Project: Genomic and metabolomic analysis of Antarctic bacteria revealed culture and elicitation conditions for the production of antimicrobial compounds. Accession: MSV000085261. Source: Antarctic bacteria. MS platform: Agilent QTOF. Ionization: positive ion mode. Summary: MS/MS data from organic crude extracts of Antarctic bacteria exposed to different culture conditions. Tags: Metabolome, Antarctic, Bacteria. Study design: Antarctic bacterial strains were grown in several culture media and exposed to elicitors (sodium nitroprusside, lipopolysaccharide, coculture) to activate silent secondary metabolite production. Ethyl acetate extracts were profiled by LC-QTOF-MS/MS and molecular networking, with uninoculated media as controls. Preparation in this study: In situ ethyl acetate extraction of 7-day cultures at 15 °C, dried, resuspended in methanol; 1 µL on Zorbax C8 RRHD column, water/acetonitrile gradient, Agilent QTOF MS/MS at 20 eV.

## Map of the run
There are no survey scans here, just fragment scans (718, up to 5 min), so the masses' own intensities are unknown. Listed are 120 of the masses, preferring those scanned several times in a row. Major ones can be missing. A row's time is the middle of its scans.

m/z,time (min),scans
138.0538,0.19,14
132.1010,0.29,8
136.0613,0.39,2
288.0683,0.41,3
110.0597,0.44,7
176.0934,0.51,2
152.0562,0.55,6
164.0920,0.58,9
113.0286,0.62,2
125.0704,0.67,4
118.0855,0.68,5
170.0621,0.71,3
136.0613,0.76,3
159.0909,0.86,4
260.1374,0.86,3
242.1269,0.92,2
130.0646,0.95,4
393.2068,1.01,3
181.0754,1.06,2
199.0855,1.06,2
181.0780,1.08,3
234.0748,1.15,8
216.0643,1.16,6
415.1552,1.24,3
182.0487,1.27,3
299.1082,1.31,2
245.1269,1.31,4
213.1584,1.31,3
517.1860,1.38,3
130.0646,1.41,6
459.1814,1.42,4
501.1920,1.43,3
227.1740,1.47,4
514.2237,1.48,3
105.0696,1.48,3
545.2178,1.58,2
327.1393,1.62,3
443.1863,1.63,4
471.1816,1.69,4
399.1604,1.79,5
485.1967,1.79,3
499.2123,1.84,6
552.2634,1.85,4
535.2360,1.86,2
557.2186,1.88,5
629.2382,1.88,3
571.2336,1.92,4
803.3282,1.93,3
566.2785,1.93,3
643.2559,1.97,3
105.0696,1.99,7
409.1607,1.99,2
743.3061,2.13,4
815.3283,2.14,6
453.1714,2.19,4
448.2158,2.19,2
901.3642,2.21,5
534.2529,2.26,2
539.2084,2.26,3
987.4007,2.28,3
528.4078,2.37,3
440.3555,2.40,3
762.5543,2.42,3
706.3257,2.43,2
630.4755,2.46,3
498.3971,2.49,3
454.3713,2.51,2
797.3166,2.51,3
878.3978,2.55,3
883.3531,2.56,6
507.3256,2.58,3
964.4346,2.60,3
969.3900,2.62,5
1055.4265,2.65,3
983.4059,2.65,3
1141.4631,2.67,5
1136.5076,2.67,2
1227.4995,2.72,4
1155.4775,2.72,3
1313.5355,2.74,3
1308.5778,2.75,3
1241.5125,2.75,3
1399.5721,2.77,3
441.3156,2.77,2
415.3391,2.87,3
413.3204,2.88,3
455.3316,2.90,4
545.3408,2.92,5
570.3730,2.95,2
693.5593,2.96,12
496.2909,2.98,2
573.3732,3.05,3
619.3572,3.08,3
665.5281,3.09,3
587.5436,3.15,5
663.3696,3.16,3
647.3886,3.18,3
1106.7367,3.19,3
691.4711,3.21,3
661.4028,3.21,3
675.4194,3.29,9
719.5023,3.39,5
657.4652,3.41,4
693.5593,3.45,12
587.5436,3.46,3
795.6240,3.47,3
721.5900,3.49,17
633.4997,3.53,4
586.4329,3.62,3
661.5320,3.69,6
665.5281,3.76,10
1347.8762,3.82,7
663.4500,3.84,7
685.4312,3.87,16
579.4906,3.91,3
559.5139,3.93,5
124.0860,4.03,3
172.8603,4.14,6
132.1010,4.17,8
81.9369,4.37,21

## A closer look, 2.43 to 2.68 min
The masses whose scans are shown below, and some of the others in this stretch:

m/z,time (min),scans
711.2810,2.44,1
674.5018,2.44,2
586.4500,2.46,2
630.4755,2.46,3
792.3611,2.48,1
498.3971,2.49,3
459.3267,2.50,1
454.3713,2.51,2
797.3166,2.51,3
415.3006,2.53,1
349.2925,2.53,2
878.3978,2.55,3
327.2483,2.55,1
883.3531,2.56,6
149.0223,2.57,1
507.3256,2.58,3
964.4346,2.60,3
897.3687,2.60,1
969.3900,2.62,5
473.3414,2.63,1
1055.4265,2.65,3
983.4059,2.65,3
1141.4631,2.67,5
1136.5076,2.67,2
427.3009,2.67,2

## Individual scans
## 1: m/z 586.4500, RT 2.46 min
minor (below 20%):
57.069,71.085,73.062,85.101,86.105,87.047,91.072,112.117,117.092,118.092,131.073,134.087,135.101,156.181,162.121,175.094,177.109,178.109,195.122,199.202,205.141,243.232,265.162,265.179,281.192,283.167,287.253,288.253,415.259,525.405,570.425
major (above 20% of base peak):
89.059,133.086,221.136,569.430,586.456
Level 3: related to the [M+NH4]+ ion of Polidocanol, CCCCCCCCCCCCOCCOCCOCCOCCOCCOCCOCCOCCOCCO, with -CH2 (-14.0157 Da). (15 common, 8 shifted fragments) That gives C29H60O10 ([M+NH4]+). The scaffold is a hypothesis.
Peak formulas, by exact mass: 57.069 C4H9+ | 71.085 C5H11+ | 85.101 C6H13+ | 89.059 C4H9O2+ | 133.086 C6H13O3+ | 135.101 C6H15O3+ | 175.094 C8H15O4+ | 195.122 C8H19O5+ | 221.136 C10H21O5+ | 243.232 C15H31O2+ | 265.162 C12H25O6+ | 586.456 precursor

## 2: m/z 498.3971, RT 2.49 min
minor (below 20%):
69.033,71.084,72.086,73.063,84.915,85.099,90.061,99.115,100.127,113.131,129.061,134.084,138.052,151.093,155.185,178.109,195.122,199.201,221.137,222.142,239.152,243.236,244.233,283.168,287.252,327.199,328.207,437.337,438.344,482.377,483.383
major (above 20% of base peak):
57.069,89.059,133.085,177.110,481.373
[M+NH4]+ of C25H52O8; a weak lead is CCCCCCCCCCCOCCOCCOCCOCCOCCOCCOCCO or something close to it. Likely class: Organooxygen compounds.
Peak formulas, by exact mass: 57.069 C4H9+ | 71.084 C5H11+ | 73.063 C4H9O+ | 89.059 C4H9O2+ | 99.115 C7H15+ | 133.085 C6H13O3+ | 177.110 C8H17O4+ | 195.122 C8H19O5+ | 221.137 C10H21O5+ | 327.199 C14H31O8+ loss of C11H25N | 481.373 C25H53O8+ loss of NH3

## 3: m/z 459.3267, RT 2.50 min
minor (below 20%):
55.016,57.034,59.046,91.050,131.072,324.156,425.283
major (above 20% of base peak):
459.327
Ion C23H48NaO7+, likely [M+Na]+ of C23H48O7; structure open. Likely class: Organooxygen compounds. This ion alone may not settle the call.
Peak formulas, by exact mass: 57.034 C3H5O+ | 459.327 precursor

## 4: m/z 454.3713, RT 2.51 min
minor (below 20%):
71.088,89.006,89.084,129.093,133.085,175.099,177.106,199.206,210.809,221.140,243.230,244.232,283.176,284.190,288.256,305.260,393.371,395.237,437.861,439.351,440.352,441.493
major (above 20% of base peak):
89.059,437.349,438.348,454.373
Comes out with scan 3, and together they fit one molecule, C23H48O7, as [M+Na]+ there and [M+NH4]+ here. That would make the ion C23H52NO7+.
Ranked candidates for C23H48O7 [M+NH4]+: CCCCCCCCCCCOCCOCCOCCOCCOCCOCCO (0.19) | none of these (0.81)
Peak formulas, by exact mass: 89.059 C4H9O2+ | 133.085 C6H13O3+ | 243.230 C15H31O2+ | 283.176 C12H27O7+ loss of C11H25N | 437.349 C23H49O7+ loss of NH3 | 454.373 precursor

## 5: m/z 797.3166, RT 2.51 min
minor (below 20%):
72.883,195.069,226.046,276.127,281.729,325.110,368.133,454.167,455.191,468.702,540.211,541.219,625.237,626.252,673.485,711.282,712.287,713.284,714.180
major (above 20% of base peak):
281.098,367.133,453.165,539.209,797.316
Ion C36H54NaO18+, likely [M+Na]+ of C36H54O18; structure open. Likely class: Carboxylic acids and derivatives. A better scan would help confirm this.
Ranked candidates for C36H54O18 [M+Na]+: CC1CC(=O)OC(C)CC(=O)OC(C)CC(=O)OC(C)CC(=O)OC(C)CC(=O)OC(C)CC(=O)OC(C)CC(=O)OC(C)CC(=O)OC(C)CC(=O)O1 (in silico) (0.14) | none of these (0.86)
Peak formulas, by exact mass: 541.219 C24H38NaO12+ | 625.237 C26H41O17+ loss of C10H13NaO | 797.316 precursor

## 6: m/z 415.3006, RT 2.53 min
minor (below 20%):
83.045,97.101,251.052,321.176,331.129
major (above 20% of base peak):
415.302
Ion C21H44NaO6+, likely [M+Na]+ of C21H44O6; structure open. Likely class: Organooxygen compounds. This ion alone may not settle the call.
Peak formulas, by exact mass: 83.045 C3H8NaO+ | 97.101 C7H13+ | 415.302 precursor

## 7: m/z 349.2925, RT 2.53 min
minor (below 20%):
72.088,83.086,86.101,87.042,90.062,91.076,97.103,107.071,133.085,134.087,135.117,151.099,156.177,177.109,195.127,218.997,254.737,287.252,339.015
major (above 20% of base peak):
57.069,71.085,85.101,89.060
Ion formula C19H41O5+; adduct and structure open. A better scan would help confirm this.
Peak formulas, by exact mass: 57.069 C4H9+ | 71.085 C5H11+ | 85.101 C6H13+ | 107.071 C4H11O3+ | 135.117 C10H15+

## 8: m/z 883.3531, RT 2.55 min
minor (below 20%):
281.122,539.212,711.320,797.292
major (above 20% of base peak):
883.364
Ion C40H60NaO20+, likely [M+Na]+ of C40H60O20; structure open. Likely class: Carboxylic acids and derivatives. A better scan would help confirm this.
Ranked candidates for C40H60O20 [M+Na]+: CC1CC(=O)OC(C)CC(=O)OC(C)CC(=O)OC(C)CC(=O)OC(C)CC(=O)OC(C)CC(=O)OC(C)CC(=O)OC(C)CC(=O)OC(C)CC(=O)OC(C)CC(=O)O1 (in silico) (0.13) | none of these (0.87)
Peak formulas, by exact mass: 281.122 C11H21O8+ | 883.364 precursor

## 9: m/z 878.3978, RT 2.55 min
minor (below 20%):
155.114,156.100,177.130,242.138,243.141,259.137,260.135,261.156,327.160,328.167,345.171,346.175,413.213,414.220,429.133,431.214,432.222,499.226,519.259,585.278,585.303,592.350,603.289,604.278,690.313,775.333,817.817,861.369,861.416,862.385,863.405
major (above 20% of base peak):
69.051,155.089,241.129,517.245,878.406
Appears at about the same time as scan 8, and the two masses fit one molecule, C40H60O20, as [M+Na]+ there and [M+NH4]+ here. That would make the ion C40H64NO20+.
Ranked candidates for C40H60O20 [M+NH4]+: CC1CC(=O)OC(C)CC(=O)OC(C)CC(=O)OC(C)CC(=O)OC(C)CC(=O)OC(C)CC(=O)OC(C)CC(=O)OC(C)CC(=O)OC(C)CC(=O)OC(C)CC(=O)O1 (in silico) (0.14) | none of these (0.86)
Peak formulas, by exact mass: 241.129 C9H21O7+ | 242.138 C12H20NO4+ | 327.160 C20H23O4+ | 328.167 C23H22NO+ | 432.222 C20H34NO9+ | 585.278 C25H45O15+ | 603.289 C25H47O16+ | 604.278 C24H46NO16+ | 861.369 C40H61O20+ loss of NH3 | 878.406 precursor

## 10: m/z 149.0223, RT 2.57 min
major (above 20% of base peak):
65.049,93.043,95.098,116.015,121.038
Tentative composition C8H5O3+. A better scan would help confirm this.

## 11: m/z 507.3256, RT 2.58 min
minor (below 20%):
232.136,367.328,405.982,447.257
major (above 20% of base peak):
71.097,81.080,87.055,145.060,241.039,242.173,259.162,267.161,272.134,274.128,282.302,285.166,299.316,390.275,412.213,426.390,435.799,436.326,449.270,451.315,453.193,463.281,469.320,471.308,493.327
Tentative composition C27H48NaO7+. This ion alone may not settle the call.

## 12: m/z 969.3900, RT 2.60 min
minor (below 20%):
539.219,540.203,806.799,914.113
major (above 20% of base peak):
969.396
Ion C44H66NaO22+, likely [M+Na]+ of C44H66O22; structure open. A better scan would help confirm this.
Ranked candidates for C44H66O22 [M+Na]+: CC1CC(=O)OC(C)CC(=O)OC(C)CC(=O)OC(C)CC(=O)OC(C)CC(=O)OC(C)CC(=O)OC(C)CC(=O)OC(C)CC(=O)OC(C)CC(=O)OC(C)CC(=O)OC(C)CC(=O)O1 (in silico) (0.13) | none of these (0.87)

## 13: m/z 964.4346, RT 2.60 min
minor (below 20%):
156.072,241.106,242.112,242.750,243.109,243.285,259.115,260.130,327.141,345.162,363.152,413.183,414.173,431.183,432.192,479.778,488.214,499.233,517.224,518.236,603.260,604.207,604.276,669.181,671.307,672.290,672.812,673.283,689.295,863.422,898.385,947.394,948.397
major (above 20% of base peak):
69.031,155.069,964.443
Appears at about the same time as scan 12, and together they fit one molecule, C44H66O22, as [M+Na]+ there and [M+NH4]+ here. The ion is then C44H70NO22+.
Peak formulas, by exact mass: 155.069 C8H11O3+ | 241.106 C12H17O5+ | 259.115 C12H19O6+ | 327.141 C16H23O7+ | 345.162 C27H21+ | 431.183 C27H27O5+ | 488.214 C22H34NO11+ | 603.260 C28H43O14+ | 604.207 C22H38NO18+ | 669.181 C26H37O20+ | 671.307 C29H51O17+ | 689.295 C32H49O16+ | 964.443 precursor

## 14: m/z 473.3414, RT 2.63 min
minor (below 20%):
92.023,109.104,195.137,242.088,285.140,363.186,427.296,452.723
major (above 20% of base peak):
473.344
Ion formula C24H50NaO7+; adduct and structure open. This ion alone may not settle the call.

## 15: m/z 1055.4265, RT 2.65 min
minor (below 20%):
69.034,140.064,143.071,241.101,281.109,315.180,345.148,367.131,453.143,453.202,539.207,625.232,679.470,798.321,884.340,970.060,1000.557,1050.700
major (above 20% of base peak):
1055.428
Tentative composition C48H72NaO24+. Likely class: Carboxylic acids and derivatives. A better scan would help confirm this.
Peak formulas, by exact mass: 69.034 C4H5O+ | 143.071 C7H11O3+ | 241.101 C19H13+ | 315.180 C16H27O6+ | 1055.428 precursor

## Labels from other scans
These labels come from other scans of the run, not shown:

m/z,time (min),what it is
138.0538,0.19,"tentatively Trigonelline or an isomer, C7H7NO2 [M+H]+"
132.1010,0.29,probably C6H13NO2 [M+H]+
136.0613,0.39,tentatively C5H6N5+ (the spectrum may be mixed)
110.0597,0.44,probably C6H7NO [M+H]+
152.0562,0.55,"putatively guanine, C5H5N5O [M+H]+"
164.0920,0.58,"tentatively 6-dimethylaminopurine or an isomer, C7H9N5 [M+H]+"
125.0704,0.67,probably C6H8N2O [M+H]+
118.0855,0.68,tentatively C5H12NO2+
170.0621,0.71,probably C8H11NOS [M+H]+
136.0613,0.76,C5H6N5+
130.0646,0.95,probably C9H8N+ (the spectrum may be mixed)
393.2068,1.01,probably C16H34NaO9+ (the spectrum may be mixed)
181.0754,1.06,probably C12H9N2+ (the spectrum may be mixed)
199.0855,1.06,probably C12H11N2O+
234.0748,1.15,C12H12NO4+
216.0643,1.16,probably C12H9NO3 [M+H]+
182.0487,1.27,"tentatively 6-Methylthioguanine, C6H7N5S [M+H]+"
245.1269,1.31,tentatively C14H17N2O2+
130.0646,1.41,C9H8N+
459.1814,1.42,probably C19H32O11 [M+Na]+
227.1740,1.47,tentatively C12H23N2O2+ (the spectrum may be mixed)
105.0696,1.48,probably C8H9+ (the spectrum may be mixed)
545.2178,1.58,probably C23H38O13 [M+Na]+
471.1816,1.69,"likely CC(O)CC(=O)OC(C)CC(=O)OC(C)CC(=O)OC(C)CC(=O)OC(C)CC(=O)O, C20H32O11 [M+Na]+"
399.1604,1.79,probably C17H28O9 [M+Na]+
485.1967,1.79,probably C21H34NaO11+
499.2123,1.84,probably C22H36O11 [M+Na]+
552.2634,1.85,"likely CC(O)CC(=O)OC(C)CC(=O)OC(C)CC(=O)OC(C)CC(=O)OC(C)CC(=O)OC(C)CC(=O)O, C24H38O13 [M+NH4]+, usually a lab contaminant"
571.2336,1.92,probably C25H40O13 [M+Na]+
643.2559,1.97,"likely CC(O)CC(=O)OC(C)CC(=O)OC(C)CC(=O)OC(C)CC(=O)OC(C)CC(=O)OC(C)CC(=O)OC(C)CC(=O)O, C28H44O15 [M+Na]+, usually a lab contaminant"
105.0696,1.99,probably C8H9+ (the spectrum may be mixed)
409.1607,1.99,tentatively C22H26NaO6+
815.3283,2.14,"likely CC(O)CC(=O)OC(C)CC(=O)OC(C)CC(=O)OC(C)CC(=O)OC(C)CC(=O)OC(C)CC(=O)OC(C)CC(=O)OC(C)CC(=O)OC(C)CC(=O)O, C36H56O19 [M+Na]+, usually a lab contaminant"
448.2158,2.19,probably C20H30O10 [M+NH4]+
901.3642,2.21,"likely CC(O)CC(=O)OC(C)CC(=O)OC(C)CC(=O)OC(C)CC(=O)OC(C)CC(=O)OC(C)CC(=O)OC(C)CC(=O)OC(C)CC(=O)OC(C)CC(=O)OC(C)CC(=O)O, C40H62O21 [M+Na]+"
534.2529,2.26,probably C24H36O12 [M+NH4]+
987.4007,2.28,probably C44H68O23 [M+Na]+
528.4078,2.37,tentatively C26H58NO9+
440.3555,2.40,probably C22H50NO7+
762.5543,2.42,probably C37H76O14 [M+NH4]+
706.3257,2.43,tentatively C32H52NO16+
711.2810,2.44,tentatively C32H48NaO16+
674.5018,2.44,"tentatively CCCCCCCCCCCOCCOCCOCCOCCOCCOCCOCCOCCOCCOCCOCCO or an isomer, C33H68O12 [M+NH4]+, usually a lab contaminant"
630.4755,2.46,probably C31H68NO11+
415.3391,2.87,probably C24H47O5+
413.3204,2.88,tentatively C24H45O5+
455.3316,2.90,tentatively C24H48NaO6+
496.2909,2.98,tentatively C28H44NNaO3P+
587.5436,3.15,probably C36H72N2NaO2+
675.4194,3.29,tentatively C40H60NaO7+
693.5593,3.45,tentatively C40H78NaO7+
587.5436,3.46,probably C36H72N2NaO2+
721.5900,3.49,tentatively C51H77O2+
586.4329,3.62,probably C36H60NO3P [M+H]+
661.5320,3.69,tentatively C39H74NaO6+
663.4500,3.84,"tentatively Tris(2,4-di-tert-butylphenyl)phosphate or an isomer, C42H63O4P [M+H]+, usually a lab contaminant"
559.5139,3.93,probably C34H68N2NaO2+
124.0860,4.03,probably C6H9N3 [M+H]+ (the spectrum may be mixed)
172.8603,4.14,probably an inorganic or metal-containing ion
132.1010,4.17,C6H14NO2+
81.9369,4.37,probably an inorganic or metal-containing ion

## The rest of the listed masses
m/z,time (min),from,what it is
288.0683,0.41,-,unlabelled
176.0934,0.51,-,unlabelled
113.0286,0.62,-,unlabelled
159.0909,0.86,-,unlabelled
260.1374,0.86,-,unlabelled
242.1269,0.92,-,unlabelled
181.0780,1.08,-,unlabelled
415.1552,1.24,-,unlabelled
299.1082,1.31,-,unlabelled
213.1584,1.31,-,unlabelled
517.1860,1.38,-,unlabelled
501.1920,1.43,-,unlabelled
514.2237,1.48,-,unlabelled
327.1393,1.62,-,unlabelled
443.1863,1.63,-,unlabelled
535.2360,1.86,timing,"probably [M+H]+ of the molecule that gives 552.2634 (C24H38O13), usually a lab contaminant"
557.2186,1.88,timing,"probably [M+Na]+ of the molecule that gives 552.2634 (C24H38O13), usually a lab contaminant"
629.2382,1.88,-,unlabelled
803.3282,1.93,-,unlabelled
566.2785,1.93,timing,probably [M+NH4]+ of the molecule that gives 571.2336 (C25H40O13)
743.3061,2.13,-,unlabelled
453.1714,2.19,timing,probably [M+Na]+ of the molecule that gives 448.2158 (C20H30O10)
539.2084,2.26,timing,probably [M+Na]+ of the molecule that gives 534.2529 (C24H36O12)
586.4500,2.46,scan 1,probably C29H60O10 [M+NH4]+
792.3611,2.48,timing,probably [M+NH4]+ of the molecule that gives 797.3166 (C36H54O18)
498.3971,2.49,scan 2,"tentatively CCCCCCCCCCCOCCOCCOCCOCCOCCOCCOCCO or an isomer, C25H52O8 [M+NH4]+, usually a lab contaminant"
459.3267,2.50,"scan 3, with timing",probably [M+Na]+ of the molecule that gives 454.3713 (C23H48O7)
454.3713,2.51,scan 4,probably C23H48O7 [M+NH4]+
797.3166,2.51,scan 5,probably C36H54O18 [M+Na]+
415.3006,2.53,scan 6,probably C21H44O6 [M+Na]+
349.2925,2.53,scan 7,probably C19H41O5+
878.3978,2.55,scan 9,probably C40H60O20 [M+NH4]+
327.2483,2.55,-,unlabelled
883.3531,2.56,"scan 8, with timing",probably [M+Na]+ of the molecule that gives 878.3978 (C40H60O20)
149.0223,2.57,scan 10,tentatively C8H5O3+
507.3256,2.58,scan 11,tentatively C27H48NaO7+
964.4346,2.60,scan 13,probably C44H66O22 [M+NH4]+
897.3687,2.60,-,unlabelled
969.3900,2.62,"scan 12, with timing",probably [M+Na]+ of the molecule that gives 964.4346 (C44H66O22)
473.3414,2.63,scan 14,probably C24H50NaO7+
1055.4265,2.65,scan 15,tentatively C48H72NaO24+
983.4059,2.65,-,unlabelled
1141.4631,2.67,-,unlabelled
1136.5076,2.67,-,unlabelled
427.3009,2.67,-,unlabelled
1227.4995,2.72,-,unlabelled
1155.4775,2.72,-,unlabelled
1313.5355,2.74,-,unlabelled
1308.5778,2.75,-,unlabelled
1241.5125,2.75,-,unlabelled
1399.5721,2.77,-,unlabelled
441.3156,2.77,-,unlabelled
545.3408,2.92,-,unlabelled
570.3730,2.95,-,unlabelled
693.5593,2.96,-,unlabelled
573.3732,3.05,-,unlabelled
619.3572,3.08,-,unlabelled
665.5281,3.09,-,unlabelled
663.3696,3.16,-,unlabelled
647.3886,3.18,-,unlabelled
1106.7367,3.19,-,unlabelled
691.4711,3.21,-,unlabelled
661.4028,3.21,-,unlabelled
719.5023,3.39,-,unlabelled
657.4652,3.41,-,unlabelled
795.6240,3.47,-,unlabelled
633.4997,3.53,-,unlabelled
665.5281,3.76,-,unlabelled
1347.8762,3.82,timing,"probably [2M+Na]+ of the molecule that gives 663.4500 (tentatively Tris(2,4-di-tert-butylphenyl)phosphate or an isomer), usually a lab contaminant"
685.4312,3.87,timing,"probably [M+Na]+ of the molecule that gives 663.4500 (tentatively Tris(2,4-di-tert-butylphenyl)phosphate or an isomer), usually a lab contaminant"
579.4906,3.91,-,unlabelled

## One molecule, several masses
- At 1.85 min, 3 masses probably come from one molecule, likely CC(O)CC(=O)OC(C)CC(=O)OC(C)CC(=O)OC(C)CC(=O)OC(C)CC(=O)OC(C)CC(=O)O (C24H38O13), usually a lab contaminant: 552.2634 [M+NH4]+, 535.2360 [M+H]+ and 557.2186 [M+Na]+.
- At 1.92 min, 2 masses probably come from one molecule, C25H40O13: 571.2336 [M+Na]+ and 566.2785 [M+NH4]+.
- At 2.19 min, 2 masses probably come from one molecule, C20H30O10: 448.2158 [M+NH4]+ and 453.1714 [M+Na]+.
- At 2.26 min, 2 masses probably come from one molecule, C24H36O12: 534.2529 [M+NH4]+ and 539.2084 [M+Na]+.
- At 2.51 min, 2 masses probably come from one molecule, C23H48O7: 454.3713 [M+NH4]+ and 459.3267 [M+Na]+.
- At 2.51 min, 2 masses probably come from one molecule, C36H54O18: 797.3166 [M+Na]+ and 792.3611 [M+NH4]+.
- At 2.55 min, 2 masses probably come from one molecule, C40H60O20: 878.3978 [M+NH4]+ and 883.3531 [M+Na]+.
- At 2.60 min, 2 masses probably come from one molecule, C44H66O22: 964.4346 [M+NH4]+ and 969.3900 [M+Na]+.
- At 3.84 min, 3 masses probably come from one molecule, tentatively Tris(2,4-di-tert-butylphenyl)phosphate or an isomer (C42H63O4P), usually a lab contaminant: 663.4500 [M+H]+, 685.4312 [M+Na]+ and 1347.8762 [2M+Na]+.